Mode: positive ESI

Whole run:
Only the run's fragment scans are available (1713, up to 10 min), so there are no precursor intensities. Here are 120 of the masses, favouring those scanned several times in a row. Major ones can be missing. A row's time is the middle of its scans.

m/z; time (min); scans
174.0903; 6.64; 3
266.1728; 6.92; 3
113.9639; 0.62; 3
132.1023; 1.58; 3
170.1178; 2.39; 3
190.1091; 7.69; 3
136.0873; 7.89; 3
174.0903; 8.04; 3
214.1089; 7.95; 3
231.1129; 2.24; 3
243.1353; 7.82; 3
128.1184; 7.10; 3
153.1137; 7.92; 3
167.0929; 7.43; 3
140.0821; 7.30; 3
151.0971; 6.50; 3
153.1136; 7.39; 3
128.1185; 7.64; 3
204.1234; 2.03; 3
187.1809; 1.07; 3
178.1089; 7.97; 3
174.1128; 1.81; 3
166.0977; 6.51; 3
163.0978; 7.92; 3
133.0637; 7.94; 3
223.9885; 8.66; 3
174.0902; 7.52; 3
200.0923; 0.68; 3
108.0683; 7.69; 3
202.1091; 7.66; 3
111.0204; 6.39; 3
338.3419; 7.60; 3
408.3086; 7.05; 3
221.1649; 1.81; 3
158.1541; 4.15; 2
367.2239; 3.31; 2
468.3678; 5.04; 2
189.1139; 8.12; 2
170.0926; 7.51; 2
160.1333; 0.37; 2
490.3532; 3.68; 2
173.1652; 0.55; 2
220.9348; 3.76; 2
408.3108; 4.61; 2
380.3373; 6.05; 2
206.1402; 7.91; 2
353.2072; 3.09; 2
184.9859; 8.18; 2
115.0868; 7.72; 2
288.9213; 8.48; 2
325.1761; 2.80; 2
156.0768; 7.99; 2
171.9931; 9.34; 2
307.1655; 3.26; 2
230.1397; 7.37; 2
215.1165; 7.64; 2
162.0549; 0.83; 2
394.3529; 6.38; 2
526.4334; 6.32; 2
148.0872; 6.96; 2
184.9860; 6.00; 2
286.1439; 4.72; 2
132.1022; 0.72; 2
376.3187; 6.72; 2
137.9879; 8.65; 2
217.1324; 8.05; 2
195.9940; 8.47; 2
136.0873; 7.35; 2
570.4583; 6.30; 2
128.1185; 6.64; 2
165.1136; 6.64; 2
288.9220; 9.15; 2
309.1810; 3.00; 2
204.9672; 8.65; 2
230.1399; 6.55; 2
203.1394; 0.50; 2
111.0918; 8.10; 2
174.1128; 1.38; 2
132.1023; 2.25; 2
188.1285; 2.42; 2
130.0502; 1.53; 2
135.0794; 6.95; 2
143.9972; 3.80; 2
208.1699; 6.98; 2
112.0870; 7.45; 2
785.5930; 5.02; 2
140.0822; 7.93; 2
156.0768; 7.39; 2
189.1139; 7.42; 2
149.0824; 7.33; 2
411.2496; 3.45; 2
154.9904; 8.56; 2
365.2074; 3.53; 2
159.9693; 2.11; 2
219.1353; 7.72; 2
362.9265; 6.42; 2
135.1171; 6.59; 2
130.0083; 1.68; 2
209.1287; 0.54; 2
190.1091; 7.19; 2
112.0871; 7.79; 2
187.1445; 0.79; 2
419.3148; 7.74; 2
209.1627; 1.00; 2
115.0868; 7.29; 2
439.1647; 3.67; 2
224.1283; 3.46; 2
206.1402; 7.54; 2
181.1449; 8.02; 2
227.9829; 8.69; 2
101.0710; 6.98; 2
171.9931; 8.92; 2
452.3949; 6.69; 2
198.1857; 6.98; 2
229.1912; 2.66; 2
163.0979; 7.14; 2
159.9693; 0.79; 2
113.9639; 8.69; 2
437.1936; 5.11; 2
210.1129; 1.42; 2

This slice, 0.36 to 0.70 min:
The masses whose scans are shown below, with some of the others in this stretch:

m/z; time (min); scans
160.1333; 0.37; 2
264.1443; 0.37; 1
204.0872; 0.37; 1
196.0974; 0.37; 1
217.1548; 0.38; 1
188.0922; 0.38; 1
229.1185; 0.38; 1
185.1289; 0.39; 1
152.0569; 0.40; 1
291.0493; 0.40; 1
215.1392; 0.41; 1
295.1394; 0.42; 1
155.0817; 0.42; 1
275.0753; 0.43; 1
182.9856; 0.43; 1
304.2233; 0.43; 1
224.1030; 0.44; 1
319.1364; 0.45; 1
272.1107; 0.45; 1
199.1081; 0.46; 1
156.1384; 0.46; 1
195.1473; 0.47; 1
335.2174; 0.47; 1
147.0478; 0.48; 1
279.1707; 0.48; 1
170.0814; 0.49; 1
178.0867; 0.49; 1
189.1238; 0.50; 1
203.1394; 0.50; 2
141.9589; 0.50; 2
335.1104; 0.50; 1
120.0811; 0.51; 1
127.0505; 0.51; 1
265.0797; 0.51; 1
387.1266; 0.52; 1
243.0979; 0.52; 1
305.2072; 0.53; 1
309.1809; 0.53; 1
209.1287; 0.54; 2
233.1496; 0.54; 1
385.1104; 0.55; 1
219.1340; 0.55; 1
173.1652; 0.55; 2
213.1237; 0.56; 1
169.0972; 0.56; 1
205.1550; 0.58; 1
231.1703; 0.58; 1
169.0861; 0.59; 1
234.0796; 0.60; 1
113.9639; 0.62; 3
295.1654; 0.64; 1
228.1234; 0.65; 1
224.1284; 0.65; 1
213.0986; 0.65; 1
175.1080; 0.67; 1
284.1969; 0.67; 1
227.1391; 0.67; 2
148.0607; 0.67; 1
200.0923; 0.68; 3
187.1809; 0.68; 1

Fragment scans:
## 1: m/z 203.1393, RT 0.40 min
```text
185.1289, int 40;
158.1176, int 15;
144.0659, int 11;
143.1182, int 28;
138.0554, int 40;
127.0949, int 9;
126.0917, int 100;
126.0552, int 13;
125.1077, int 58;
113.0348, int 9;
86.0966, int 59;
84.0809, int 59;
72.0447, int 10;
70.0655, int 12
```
Composition C9H19N2O3+; not identified further.
Assigned peaks:
  70.0655: C4H8N+
  72.0447: C3H6NO+
  84.0809: C5H10N+
  86.0966: C5H12N+
  125.1077: C7H13N2+ (loss of C2H6O3)
  126.0552: C6H8NO2+
  126.0917: C7H12NO+ (loss of C2H7NO2)
  143.1182: C7H15N2O+ (loss of C2H4O2)
  144.0659: C6H10NO3+ (loss of C3H9N)
  158.1176: C8H16NO2+ (loss of CH3NO)
  185.1289: C9H17N2O2+ (loss of H2O)

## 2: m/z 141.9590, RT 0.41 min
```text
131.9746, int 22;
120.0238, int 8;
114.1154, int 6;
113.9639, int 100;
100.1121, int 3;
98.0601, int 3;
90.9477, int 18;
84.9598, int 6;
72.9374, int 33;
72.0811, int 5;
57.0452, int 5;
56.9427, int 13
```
Reads as inorganic or metal-containing ion.

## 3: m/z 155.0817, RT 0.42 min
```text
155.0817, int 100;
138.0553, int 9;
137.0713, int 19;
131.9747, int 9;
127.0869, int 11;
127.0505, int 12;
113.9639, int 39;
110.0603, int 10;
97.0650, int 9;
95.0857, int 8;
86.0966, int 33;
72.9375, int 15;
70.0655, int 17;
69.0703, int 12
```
Tentative composition C7H11N2O2+.
Assigned peaks:
  69.0703: C5H9+ (loss of C2H2N2O2)
  70.0655: C4H8N+ (loss of C3H3NO2)
  97.0650: C6H9O+ (loss of CH2N2O)
  110.0603: C6H8NO+ (loss of CH3NO)
  127.0505: C5H7N2O2+ (loss of C2H4)
  127.0869: C6H11N2O+ (loss of CO)
  137.0713: C7H9N2O+ (loss of H2O)
  138.0553: C7H8NO2+ (loss of NH3)
  155.0817: C7H11N2O2+ precursor

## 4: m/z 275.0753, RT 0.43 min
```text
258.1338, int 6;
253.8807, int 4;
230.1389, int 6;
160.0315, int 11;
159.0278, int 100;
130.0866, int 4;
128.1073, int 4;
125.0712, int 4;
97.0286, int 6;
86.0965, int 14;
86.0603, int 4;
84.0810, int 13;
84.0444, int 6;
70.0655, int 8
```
[M+Na]+ of C10H12N4O4; best candidate, uncertain: Deoxyinosine, O=c1[nH]cnc2c1ncn2C1CC(O)C(CO)O1.
Candidates for C10H12N4O4 [M+Na]+, with the chance of each:
  56% Deoxyinosine, O=c1[nH]cnc2c1ncn2C1CC(O)C(CO)O1
  44% other
Assigned peaks:
  70.0655: C4H8N+
  84.0444: C4H6NO+
  84.0810: C5H10N+
  86.0603: C4H8NO+
  97.0286: C5H5O2+
  125.0712: C6H9N2O+
  159.0278: C5H4N4NaO+

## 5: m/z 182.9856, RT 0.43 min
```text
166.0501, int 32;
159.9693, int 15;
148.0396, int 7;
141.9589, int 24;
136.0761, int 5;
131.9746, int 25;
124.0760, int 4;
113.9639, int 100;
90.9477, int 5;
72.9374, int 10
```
Reads as inorganic or metal-containing ion.

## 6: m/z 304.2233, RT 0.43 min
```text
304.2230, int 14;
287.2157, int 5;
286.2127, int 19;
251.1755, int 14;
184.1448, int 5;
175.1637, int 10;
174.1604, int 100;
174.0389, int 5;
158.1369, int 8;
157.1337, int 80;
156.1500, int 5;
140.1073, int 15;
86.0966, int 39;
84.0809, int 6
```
C14H29N3O4, [M+H]+: CC(C)(CO)C(O)C(=O)NCCC(=O)NCCCCCN or an isomer (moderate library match).
Assigned peaks:
  140.1073: C8H14NO+
  157.1337: C8H17N2O+
  174.1604: C8H20N3O+
  184.1448: C9H18N3O+
  286.2127: C14H28N3O3+ (loss of H2O)
  304.2230: C14H30N3O4+ precursor

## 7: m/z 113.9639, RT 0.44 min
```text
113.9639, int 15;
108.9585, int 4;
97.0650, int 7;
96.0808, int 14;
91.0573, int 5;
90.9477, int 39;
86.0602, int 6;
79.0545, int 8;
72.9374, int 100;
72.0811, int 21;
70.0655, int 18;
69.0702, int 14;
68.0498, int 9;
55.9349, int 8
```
Probably not a sample metabolite as such: iron adduct ion, FeC2H4NO+.

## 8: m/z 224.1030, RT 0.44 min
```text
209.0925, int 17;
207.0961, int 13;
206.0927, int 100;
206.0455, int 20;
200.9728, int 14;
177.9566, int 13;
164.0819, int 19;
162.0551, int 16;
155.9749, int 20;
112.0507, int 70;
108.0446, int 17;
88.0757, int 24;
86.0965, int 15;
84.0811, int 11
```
Composition C10H14N3O3+; not identified further.
Assigned peaks:
  84.0811: C5H10N+
  88.0757: C4H10NO+
  108.0446: C6H6NO+
  112.0507: C4H6N3O+
  162.0551: C9H8NO2+ (loss of CH6N2O)
  164.0819: C8H10N3O+ (loss of C2H4O2)
  206.0927: C10H12N3O2+ (loss of H2O)

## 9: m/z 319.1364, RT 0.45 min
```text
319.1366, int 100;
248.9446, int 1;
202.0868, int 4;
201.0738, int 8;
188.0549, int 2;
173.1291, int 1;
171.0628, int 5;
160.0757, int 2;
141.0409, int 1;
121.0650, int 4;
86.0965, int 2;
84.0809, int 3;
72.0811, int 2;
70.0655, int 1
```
Fragments with one fitting formula: 173.1291 C8H17N2O2+, 121.0650 C8H9O+, 86.0965 C5H12N+, 84.0809 C5H10N+, 72.0811 C4H10N+, 70.0655 C4H8N+. Possible markers: 86.0965 (leucine or isoleucine immonium), 84.0809 (lysine or pipecolate immonium), 70.0655 (proline immonium).

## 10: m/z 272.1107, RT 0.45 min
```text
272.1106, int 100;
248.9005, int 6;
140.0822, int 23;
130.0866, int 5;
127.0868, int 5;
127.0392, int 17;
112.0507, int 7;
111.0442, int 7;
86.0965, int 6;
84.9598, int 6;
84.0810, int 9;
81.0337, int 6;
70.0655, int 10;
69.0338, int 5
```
Tentative composition C10H19NNaO6+. Another ion of the same compound would help confirm this.
Assigned peaks:
  69.0338: C4H5O+
  70.0655: C4H8N+
  81.0337: C5H5O+
  84.0810: C5H10N+
  86.0965: C5H12N+
  111.0442: C6H7O2+
  127.0392: C6H7O3+
  130.0866: C6H12NO2+
  272.1106: C10H19NNaO6+ precursor

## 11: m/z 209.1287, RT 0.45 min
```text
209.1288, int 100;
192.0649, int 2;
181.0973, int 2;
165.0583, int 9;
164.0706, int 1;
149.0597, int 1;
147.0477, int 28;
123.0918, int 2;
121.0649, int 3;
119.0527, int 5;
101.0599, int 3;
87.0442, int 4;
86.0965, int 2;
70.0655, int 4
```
Tentative composition C11H17N2O2+. A better scan would help confirm this.

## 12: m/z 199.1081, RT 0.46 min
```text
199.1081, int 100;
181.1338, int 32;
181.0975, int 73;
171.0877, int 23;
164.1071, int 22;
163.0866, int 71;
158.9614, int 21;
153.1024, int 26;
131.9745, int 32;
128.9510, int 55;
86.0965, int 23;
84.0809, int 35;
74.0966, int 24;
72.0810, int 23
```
Tentative composition C9H15N2O3+.
Assigned peaks:
  72.0810: C4H10N+
  74.0966: C4H12N+
  84.0809: C5H10N+
  86.0965: C5H12N+
  153.1024: C8H13N2O+ (loss of CH2O2)
  163.0866: C9H11N2O+ (loss of 2 H2O)
  181.0975: C9H13N2O2+ (loss of H2O)
  199.1081: C9H15N2O3+ precursor

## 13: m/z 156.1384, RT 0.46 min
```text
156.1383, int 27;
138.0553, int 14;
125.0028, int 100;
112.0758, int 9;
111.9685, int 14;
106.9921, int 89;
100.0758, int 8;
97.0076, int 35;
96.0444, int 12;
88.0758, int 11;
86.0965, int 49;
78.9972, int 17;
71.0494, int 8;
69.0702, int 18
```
Composition C9H18NO+; not identified further. Another ion of the same compound would help confirm this. Much of the strong signal is not assigned to this ion.

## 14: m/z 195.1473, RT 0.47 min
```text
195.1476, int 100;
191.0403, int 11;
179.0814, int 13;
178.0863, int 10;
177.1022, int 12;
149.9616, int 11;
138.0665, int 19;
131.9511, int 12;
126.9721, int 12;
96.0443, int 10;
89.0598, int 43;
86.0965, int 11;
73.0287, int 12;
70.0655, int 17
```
Composition C9H20N2NaO+; not identified further. Another ion of the same compound would help confirm this.

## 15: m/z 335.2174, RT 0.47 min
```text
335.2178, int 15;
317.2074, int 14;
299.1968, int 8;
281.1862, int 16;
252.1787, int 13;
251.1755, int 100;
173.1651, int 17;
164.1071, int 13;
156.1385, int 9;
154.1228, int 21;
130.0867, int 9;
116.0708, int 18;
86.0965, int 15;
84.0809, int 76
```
Ion C15H31N2O6+, likely [M+H]+ of C15H30N2O6; structure open.
Candidates for C15H30N2O6 [M+H]+, with the chance of each:
  11% CCCC(=O)NCCCCCNCC(=O)C(O)C(O)C(O)CO (in silico)
  89% other
Assigned peaks:
  84.0809: C5H10N+
  86.0965: C5H12N+
  116.0708: C5H10NO2+
  130.0867: C6H12NO2+
  154.1228: C9H16NO+
  156.1385: C9H18NO+
  164.1071: C10H14NO+
  173.1651: C9H21N2O+
  251.1755: C14H23N2O2+
  281.1862: C15H25N2O3+ (loss of 3 H2O)
  299.1968: C15H27N2O4+ (loss of 2 H2O)
  317.2074: C15H29N2O5+ (loss of H2O)
  335.2178: C15H31N2O6+ precursor

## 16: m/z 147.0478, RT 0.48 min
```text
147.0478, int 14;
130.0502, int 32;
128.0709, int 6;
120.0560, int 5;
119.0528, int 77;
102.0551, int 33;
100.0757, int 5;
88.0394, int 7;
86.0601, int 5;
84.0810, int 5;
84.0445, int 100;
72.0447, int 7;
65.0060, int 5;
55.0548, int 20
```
Losses from the precursor: CO to 119.0528. Fragments with one fitting formula: 86.0601 C4H8NO+, 84.0445 C4H6NO+, 72.0447 C3H6NO+, 55.0548 C4H7+. Possible markers: 84.0445 (glutamate or glutamine fragment).

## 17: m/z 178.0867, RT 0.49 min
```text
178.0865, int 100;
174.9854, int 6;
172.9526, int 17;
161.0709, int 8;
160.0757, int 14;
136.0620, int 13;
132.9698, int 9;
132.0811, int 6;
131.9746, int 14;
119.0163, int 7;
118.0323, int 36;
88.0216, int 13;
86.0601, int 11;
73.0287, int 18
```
Tentative composition C10H12NO2+.

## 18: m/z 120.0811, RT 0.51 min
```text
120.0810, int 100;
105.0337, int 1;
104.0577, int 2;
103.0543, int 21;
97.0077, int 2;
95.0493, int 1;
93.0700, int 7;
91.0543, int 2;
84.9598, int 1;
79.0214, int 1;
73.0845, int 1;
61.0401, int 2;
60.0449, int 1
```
Composition C8H10N+; not identified further. May be an in-source fragment.
Assigned peaks:
  91.0543: C7H7+ (loss of CH3N)
  93.0700: C7H9+ (loss of HCN)
  103.0543: C8H7+ (loss of NH3)
  120.0810: C8H10N+ precursor

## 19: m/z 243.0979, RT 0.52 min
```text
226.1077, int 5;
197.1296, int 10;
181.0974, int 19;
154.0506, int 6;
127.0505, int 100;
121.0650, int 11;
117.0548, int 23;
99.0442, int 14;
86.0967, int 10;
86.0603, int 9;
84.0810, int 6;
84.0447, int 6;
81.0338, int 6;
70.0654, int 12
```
[M+H]+ of C10H14N2O5, probably Thymidine, Cc1cn(C2CC(O)C(CO)O2)c(=O)[nH]c1=O. Class: Pyrimidine nucleosides.
Candidates for C10H14N2O5 [M+H]+, with the chance of each:
  75% Thymidine, Cc1cn(C2CC(O)C(CO)O2)c(=O)[nH]c1=O
  4% CC=C1C(=O)NC(=O)N1C1CC(O)C(CO)O1
  21% other
Assigned peaks:
  70.0654: C4H8N+
  81.0338: C5H5O+
  84.0447: C4H6NO+
  84.0810: C5H10N+
  86.0603: C4H8NO+
  86.0967: C5H12N+
  99.0442: C5H7O2+
  117.0548: C5H9O3+
  121.0650: C8H9O+
  127.0505: C5H7N2O2+
  154.0506: C7H8NO3+ (loss of C3H7NO2)
  181.0974: C9H13N2O2+ (loss of CH2O3)

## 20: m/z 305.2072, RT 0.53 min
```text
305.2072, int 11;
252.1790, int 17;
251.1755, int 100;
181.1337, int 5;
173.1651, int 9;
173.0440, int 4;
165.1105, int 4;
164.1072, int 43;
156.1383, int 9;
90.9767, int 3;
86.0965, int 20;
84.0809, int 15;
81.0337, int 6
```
Losses from the precursor: 3 H2O to 251.1755. Tentative formulas, best first: C14H29N2O5+ 0.66. Top candidate: [M+H]+ of C14H28N2O5. If C14H29N2O5+: assigned product ions: 251.1755 C14H23N2O2+, 173.1651 C9H21N2O+, 164.1072 C10H14NO+, 156.1383 C9H18NO+, 86.0965 C5H12N+, 84.0809 C5H10N+, 81.0337 C5H5O+.

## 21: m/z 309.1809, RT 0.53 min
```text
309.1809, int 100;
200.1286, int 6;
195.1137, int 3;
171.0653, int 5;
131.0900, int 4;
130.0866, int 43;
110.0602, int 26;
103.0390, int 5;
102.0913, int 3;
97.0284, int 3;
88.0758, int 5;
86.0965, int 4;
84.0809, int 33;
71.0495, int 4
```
Tentative composition C16H25N2O4+.
Assigned peaks:
  71.0495: C4H7O+
  84.0809: C5H10N+
  86.0965: C5H12N+
  88.0758: C4H10NO+
  97.0284: C5H5O2+
  102.0913: C5H12NO+
  103.0390: C4H7O3+
  110.0602: C6H8NO+
  130.0866: C6H12NO2+
  171.0653: C8H11O4+
  195.1137: C10H15N2O2+
  200.1286: C10H18NO3+
  309.1809: C16H25N2O4+ precursor

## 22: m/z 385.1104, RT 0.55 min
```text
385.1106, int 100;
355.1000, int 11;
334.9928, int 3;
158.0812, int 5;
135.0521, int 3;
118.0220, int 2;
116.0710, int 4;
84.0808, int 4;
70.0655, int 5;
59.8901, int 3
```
Losses from the precursor: CH2O to 355.1000. Fragments with one fitting formula: 158.0812 C7H12NO3+, 116.0710 C5H10NO2+, 84.0808 C5H10N+, 70.0655 C4H8N+. Possible markers: 84.0808 (lysine or pipecolate immonium), 70.0655 (proline immonium).

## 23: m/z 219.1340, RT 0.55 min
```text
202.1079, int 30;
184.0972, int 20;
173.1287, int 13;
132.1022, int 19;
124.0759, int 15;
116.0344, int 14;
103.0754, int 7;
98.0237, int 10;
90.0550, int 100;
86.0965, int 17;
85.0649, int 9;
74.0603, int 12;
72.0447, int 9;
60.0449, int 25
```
Ion C9H19N2O4+, likely [M+H]+ of C9H18N2O4; structure open. Class: Carboxylic acids and derivatives.
Candidates for C9H18N2O4 [M+H]+, with the chance of each:
  47% Pantothenamide, CC(C)(CO)C(O)C(=O)NCCC(N)=O
  4% CC(C)(CN)C(O)C(=O)NCCC(=O)O
  49% other
Assigned peaks:
  60.0449: C2H6NO+
  72.0447: C3H6NO+
  74.0603: C3H8NO+
  85.0649: C5H9O+
  86.0965: C5H12N+
  90.0550: C3H8NO2+
  98.0237: C4H4NO2+
  103.0754: C5H11O2+
  116.0344: C4H6NO3+
  124.0759: C7H10NO+
  132.1022: C6H14NO2+ (loss of C3H5NO2)
  173.1287: C8H17N2O2+ (loss of CH2O2)
  184.0972: C9H14NO3+ (loss of H2O + NH3)
  202.1079: C9H16NO4+ (loss of NH3)

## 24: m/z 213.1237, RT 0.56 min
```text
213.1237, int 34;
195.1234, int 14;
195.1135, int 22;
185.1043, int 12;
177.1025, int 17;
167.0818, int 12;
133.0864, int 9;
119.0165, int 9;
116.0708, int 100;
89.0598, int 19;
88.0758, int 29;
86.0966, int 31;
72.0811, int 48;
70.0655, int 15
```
Composition C10H17N2O3+; not identified further. Class: Carboxylic acids and derivatives.
Assigned peaks:
  70.0655: C4H8N+
  72.0811: C4H10N+
  86.0966: C5H12N+
  88.0758: C4H10NO+
  89.0598: C4H9O2+
  116.0708: C5H10NO2+ (loss of C5H7NO)
  133.0864: C6H13O3+ (loss of C4H4N2)
  167.0818: C8H11N2O2+ (loss of C2H6O)
  177.1025: C10H13N2O+ (loss of 2 H2O)
  195.1135: C10H15N2O2+ (loss of H2O)
  213.1237: C10H17N2O3+ precursor

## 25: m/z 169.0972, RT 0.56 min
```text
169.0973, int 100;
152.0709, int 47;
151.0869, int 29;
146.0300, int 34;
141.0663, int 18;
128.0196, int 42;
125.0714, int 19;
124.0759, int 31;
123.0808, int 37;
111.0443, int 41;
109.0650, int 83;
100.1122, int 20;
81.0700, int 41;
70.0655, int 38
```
Ion C8H13N2O2+, likely [M+H]+ of C8H12N2O2; structure open.
Assigned peaks:
  70.0655: C4H8N+ (loss of C4H5NO2)
  81.0700: C6H9+ (loss of C2H4N2O2)
  109.0650: C7H9O+ (loss of CH4N2O)
  111.0443: C6H7O2+ (loss of C2H6N2)
  124.0759: C7H10NO+ (loss of CH3NO)
  125.0714: C6H9N2O+ (loss of C2H4O)
  141.0663: C6H9N2O2+ (loss of C2H4)
  151.0869: C8H11N2O+ (loss of H2O)
  152.0709: C8H10NO2+ (loss of NH3)
  169.0973: C8H13N2O2+ precursor

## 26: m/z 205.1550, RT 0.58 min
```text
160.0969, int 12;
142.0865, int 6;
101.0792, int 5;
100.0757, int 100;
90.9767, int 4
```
Composition C9H21N2O3+; not identified further.
Assigned peaks:
  100.0757: C5H10NO+
  142.0865: C7H12NO2+
  160.0969: C7H14NO3+ (loss of C2H7N)

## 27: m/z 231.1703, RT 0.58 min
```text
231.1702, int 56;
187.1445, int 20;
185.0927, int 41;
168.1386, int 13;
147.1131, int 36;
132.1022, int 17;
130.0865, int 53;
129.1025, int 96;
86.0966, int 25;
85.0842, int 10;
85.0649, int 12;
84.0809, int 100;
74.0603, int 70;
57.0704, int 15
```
Ion C11H23N2O3+, likely [M+H]+ of C11H22N2O3; structure open. Class: Carboxylic acids and derivatives.
Candidates for C11H22N2O3 [M+H]+, with the chance of each:
  11% 6-amino-2-(3-methylbutanoylamino)hexanoic acid, CC(C)CC(=O)NC(CCCCN)C(=O)O
  89% other
Assigned peaks:
  57.0704: C4H9+
  74.0603: C3H8NO+
  84.0809: C5H10N+
  85.0649: C5H9O+
  86.0966: C5H12N+
  129.1025: C6H13N2O+
  130.0865: C6H12NO2+
  132.1022: C6H14NO2+ (loss of C5H9NO)
  147.1131: C6H15N2O2+ (loss of C5H8O)
  168.1386: C10H18NO+ (loss of CH5NO2)
  187.1445: C9H19N2O2+ (loss of C2H4O)
  231.1702: C11H23N2O3+ precursor

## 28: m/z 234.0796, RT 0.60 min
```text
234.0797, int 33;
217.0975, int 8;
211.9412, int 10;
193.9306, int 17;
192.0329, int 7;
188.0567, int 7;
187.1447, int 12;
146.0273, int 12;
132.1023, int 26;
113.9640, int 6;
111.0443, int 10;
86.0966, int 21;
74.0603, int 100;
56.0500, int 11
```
Tentative composition C9H16NO4S+. The call may need more than this one scan.
Candidates for C9H15NO4S [M+H]+, with the chance of each:
  12% CC(C)CC1(C(=O)O)NC(C(=O)O)CS1 (in silico)
  88% other
Assigned peaks:
  56.0500: C3H6N+
  74.0603: C3H8NO+
  86.0966: C5H12N+
  111.0443: C6H7O2+
  113.9640: C3NO2S+
  132.1023: C6H14NO2+
  146.0273: C5H8NO2S+ (loss of C4H8O2)
  192.0329: C6H10NO4S+ (loss of C3H6)
  234.0797: C9H16NO4S+ precursor

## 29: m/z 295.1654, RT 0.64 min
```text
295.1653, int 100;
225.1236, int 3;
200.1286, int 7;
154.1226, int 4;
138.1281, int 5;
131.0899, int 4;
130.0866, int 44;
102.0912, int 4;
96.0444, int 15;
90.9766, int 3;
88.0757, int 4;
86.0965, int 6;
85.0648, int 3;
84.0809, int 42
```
Composition C15H23N2O4+; not identified further. Class: Carboxylic acids and derivatives.
Assigned peaks:
  84.0809: C5H10N+
  85.0648: C5H9O+
  86.0965: C5H12N+
  88.0757: C4H10NO+
  96.0444: C5H6NO+
  102.0912: C5H12NO+
  130.0866: C6H12NO2+
  138.1281: C9H16N+
  154.1226: C9H16NO+
  200.1286: C10H18NO3+ (loss of C5H5NO)
  225.1236: C11H17N2O3+ (loss of C4H6O)
  295.1653: C15H23N2O4+ precursor

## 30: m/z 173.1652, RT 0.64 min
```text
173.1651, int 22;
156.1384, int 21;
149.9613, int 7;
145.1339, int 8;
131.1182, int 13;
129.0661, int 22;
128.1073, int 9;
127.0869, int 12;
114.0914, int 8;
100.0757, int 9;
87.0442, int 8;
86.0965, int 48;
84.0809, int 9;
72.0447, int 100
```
Ion C9H21N2O+, likely [M+H]+ of C9H20N2O; structure open.
Assigned peaks:
  72.0447: C3H6NO+
  84.0809: C5H10N+ (loss of C4H11NO)
  86.0965: C5H12N+ (loss of C4H9NO)
  100.0757: C5H10NO+ (loss of C4H11N)
  114.0914: C6H12NO+ (loss of C3H9N)
  128.1073: C7H14NO+ (loss of C2H7N)
  131.1182: C6H15N2O+ (loss of C3H6)
  145.1339: C7H17N2O+ (loss of C2H4)
  156.1384: C9H18NO+ (loss of NH3)
  173.1651: C9H21N2O+ precursor

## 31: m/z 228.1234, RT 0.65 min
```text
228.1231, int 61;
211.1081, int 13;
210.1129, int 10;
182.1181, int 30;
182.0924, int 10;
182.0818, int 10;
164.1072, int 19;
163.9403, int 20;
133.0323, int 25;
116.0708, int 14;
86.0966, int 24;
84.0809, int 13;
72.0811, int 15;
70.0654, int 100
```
Ion C11H18NO4+, likely [M+H]+ of C11H17NO4; structure open. Class: Carboxylic acids and derivatives.
Assigned peaks:
  70.0654: C4H8N+
  72.0811: C4H10N+
  84.0809: C5H10N+
  86.0966: C5H12N+
  116.0708: C5H10NO2+
  164.1072: C10H14NO+ (loss of CH2O2 + H2O)
  182.0818: C9H12NO3+ (loss of C2H6O)
  182.1181: C10H16NO2+ (loss of CH2O2)
  210.1129: C11H16NO3+ (loss of H2O)
  228.1231: C11H18NO4+ precursor

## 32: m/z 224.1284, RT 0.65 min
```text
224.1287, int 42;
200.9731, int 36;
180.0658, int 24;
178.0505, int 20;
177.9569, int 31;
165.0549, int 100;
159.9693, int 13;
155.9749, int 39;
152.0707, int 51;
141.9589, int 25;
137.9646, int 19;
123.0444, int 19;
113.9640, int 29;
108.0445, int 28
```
Tentative composition C12H18NO3+.
Assigned peaks:
  108.0445: C6H6NO+
  123.0444: C7H7O2+
  152.0707: C8H10NO2+ (loss of C4H8O)
  165.0549: C9H9O3+ (loss of C3H9N)
  180.0658: C9H10NO3+ (loss of C3H8)
  224.1287: C12H18NO3+ precursor

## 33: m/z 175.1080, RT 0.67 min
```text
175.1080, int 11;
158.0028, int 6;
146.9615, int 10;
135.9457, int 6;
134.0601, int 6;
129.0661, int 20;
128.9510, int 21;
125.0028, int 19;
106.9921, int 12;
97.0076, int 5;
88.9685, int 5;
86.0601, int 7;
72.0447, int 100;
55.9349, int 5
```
Tentative composition C7H15N2O3+. Another ion of the same compound would help confirm this.
Assigned peaks:
  72.0447: C3H6NO+
  86.0601: C4H8NO+ (loss of C3H7NO2)
  129.0661: C5H9N2O2+ (loss of C2H6O)
  175.1080: C7H15N2O3+ precursor

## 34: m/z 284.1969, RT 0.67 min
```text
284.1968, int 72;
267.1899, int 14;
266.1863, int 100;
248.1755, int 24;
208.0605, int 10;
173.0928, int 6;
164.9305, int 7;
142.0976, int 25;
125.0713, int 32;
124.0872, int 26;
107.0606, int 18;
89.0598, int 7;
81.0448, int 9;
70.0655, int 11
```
Ion C14H26N3O3+, likely [M+H]+ of C14H25N3O3; structure open.
Candidates for C14H25N3O3 [M+H]+, with the chance of each:
  6% CCCCCC(O)CC(=O)NC(CO)Cc1cnc[nH]1 (in silico)
  3% O=C(CCCCCCCO)NC(CO)Cc1cnc[nH]1 (in silico)
  3% CCC(O)CCCCC(=O)NC(CO)Cc1cnc[nH]1 (in silico)
  88% other
Assigned peaks:
  70.0655: C4H8N+
  81.0448: C4H5N2+
  107.0606: C6H7N2+
  124.0872: C6H10N3+
  125.0713: C6H9N2O+
  142.0976: C6H12N3O+
  173.0928: C7H13N2O3+
  248.1755: C14H22N3O+ (loss of 2 H2O)
  266.1863: C14H24N3O2+ (loss of H2O)
  284.1968: C14H26N3O3+ precursor

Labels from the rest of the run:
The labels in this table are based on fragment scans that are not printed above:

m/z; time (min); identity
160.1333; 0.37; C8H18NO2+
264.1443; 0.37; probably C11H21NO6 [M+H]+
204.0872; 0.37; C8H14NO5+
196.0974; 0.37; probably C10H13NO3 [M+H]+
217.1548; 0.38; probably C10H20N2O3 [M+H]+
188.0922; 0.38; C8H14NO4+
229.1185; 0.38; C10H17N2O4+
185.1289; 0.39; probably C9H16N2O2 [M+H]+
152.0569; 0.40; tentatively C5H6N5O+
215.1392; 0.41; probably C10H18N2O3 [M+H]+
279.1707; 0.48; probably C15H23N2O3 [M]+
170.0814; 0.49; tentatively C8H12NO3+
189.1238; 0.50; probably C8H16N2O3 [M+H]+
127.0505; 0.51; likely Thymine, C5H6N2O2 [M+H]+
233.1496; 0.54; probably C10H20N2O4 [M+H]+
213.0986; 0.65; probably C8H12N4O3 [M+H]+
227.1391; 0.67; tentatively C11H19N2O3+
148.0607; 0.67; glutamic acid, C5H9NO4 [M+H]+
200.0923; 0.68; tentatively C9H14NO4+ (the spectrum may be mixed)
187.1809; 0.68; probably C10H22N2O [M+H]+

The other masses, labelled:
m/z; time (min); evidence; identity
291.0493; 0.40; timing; probably [M+K]+ of the molecule that gives 275.0753 (tentatively Deoxyinosine)
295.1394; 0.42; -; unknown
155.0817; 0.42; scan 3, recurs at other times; tentatively C7H11N2O2+ (perhaps background, or a peak's tail)
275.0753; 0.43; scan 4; tentatively Deoxyinosine, C10H12N4O4 [M+Na]+
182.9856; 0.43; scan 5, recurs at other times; probably an inorganic or metal-containing ion (perhaps background, or a peak's tail)
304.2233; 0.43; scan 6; tentatively CC(C)(CO)C(O)C(=O)NCCC(=O)NCCCCCN or an isomer, C14H29N3O4 [M+H]+
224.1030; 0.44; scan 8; C10H14N3O3+
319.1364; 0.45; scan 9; unknown
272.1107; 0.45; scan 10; tentatively C10H19NNaO6+
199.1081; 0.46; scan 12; tentatively C9H15N2O3+
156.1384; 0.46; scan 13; probably C9H18NO+ (the spectrum may be mixed)
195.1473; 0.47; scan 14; probably C9H20N2NaO+
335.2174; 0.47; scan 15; probably C15H30N2O6 [M+H]+
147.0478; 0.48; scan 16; unknown
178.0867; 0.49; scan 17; tentatively C10H12NO2+
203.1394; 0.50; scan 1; C9H19N2O3+
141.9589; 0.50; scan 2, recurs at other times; probably an inorganic or metal-containing ion (perhaps background, or a peak's tail)
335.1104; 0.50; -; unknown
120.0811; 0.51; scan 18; C8H10N+
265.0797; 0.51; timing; probably [M+Na]+ of the molecule that gives 243.0979 (likely Thymidine)
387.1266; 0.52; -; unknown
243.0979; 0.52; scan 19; likely Thymidine, C10H14N2O5 [M+H]+
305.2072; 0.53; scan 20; unknown
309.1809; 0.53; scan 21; tentatively C16H25N2O4+
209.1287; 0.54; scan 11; tentatively C11H17N2O2+
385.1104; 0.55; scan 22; unknown
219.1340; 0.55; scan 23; probably C9H18N2O4 [M+H]+
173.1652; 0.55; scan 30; probably C9H20N2O [M+H]+
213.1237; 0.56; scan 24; C10H17N2O3+
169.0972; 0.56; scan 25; probably C8H12N2O2 [M+H]+
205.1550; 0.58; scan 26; C9H21N2O3+
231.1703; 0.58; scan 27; probably C11H22N2O3 [M+H]+
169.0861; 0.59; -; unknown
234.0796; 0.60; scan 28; tentatively C9H16NO4S+
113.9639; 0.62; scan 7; probably an iron adduct ion
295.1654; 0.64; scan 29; C15H23N2O4+
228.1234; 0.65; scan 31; probably C11H17NO4 [M+H]+
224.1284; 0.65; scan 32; tentatively C12H18NO3+
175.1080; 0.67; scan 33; tentatively C7H15N2O3+
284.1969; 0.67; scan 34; probably C14H25N3O3 [M+H]+

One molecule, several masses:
- At 0.43 min, 2 masses probably come from one molecule, tentatively Deoxyinosine (C10H12N4O4): 275.0753 [M+Na]+ and 291.0493 [M+K]+.
- At 0.52 min, 2 masses probably come from one molecule, likely Thymidine (C10H14N2O5): 243.0979 [M+H]+ and 265.0797 [M+Na]+.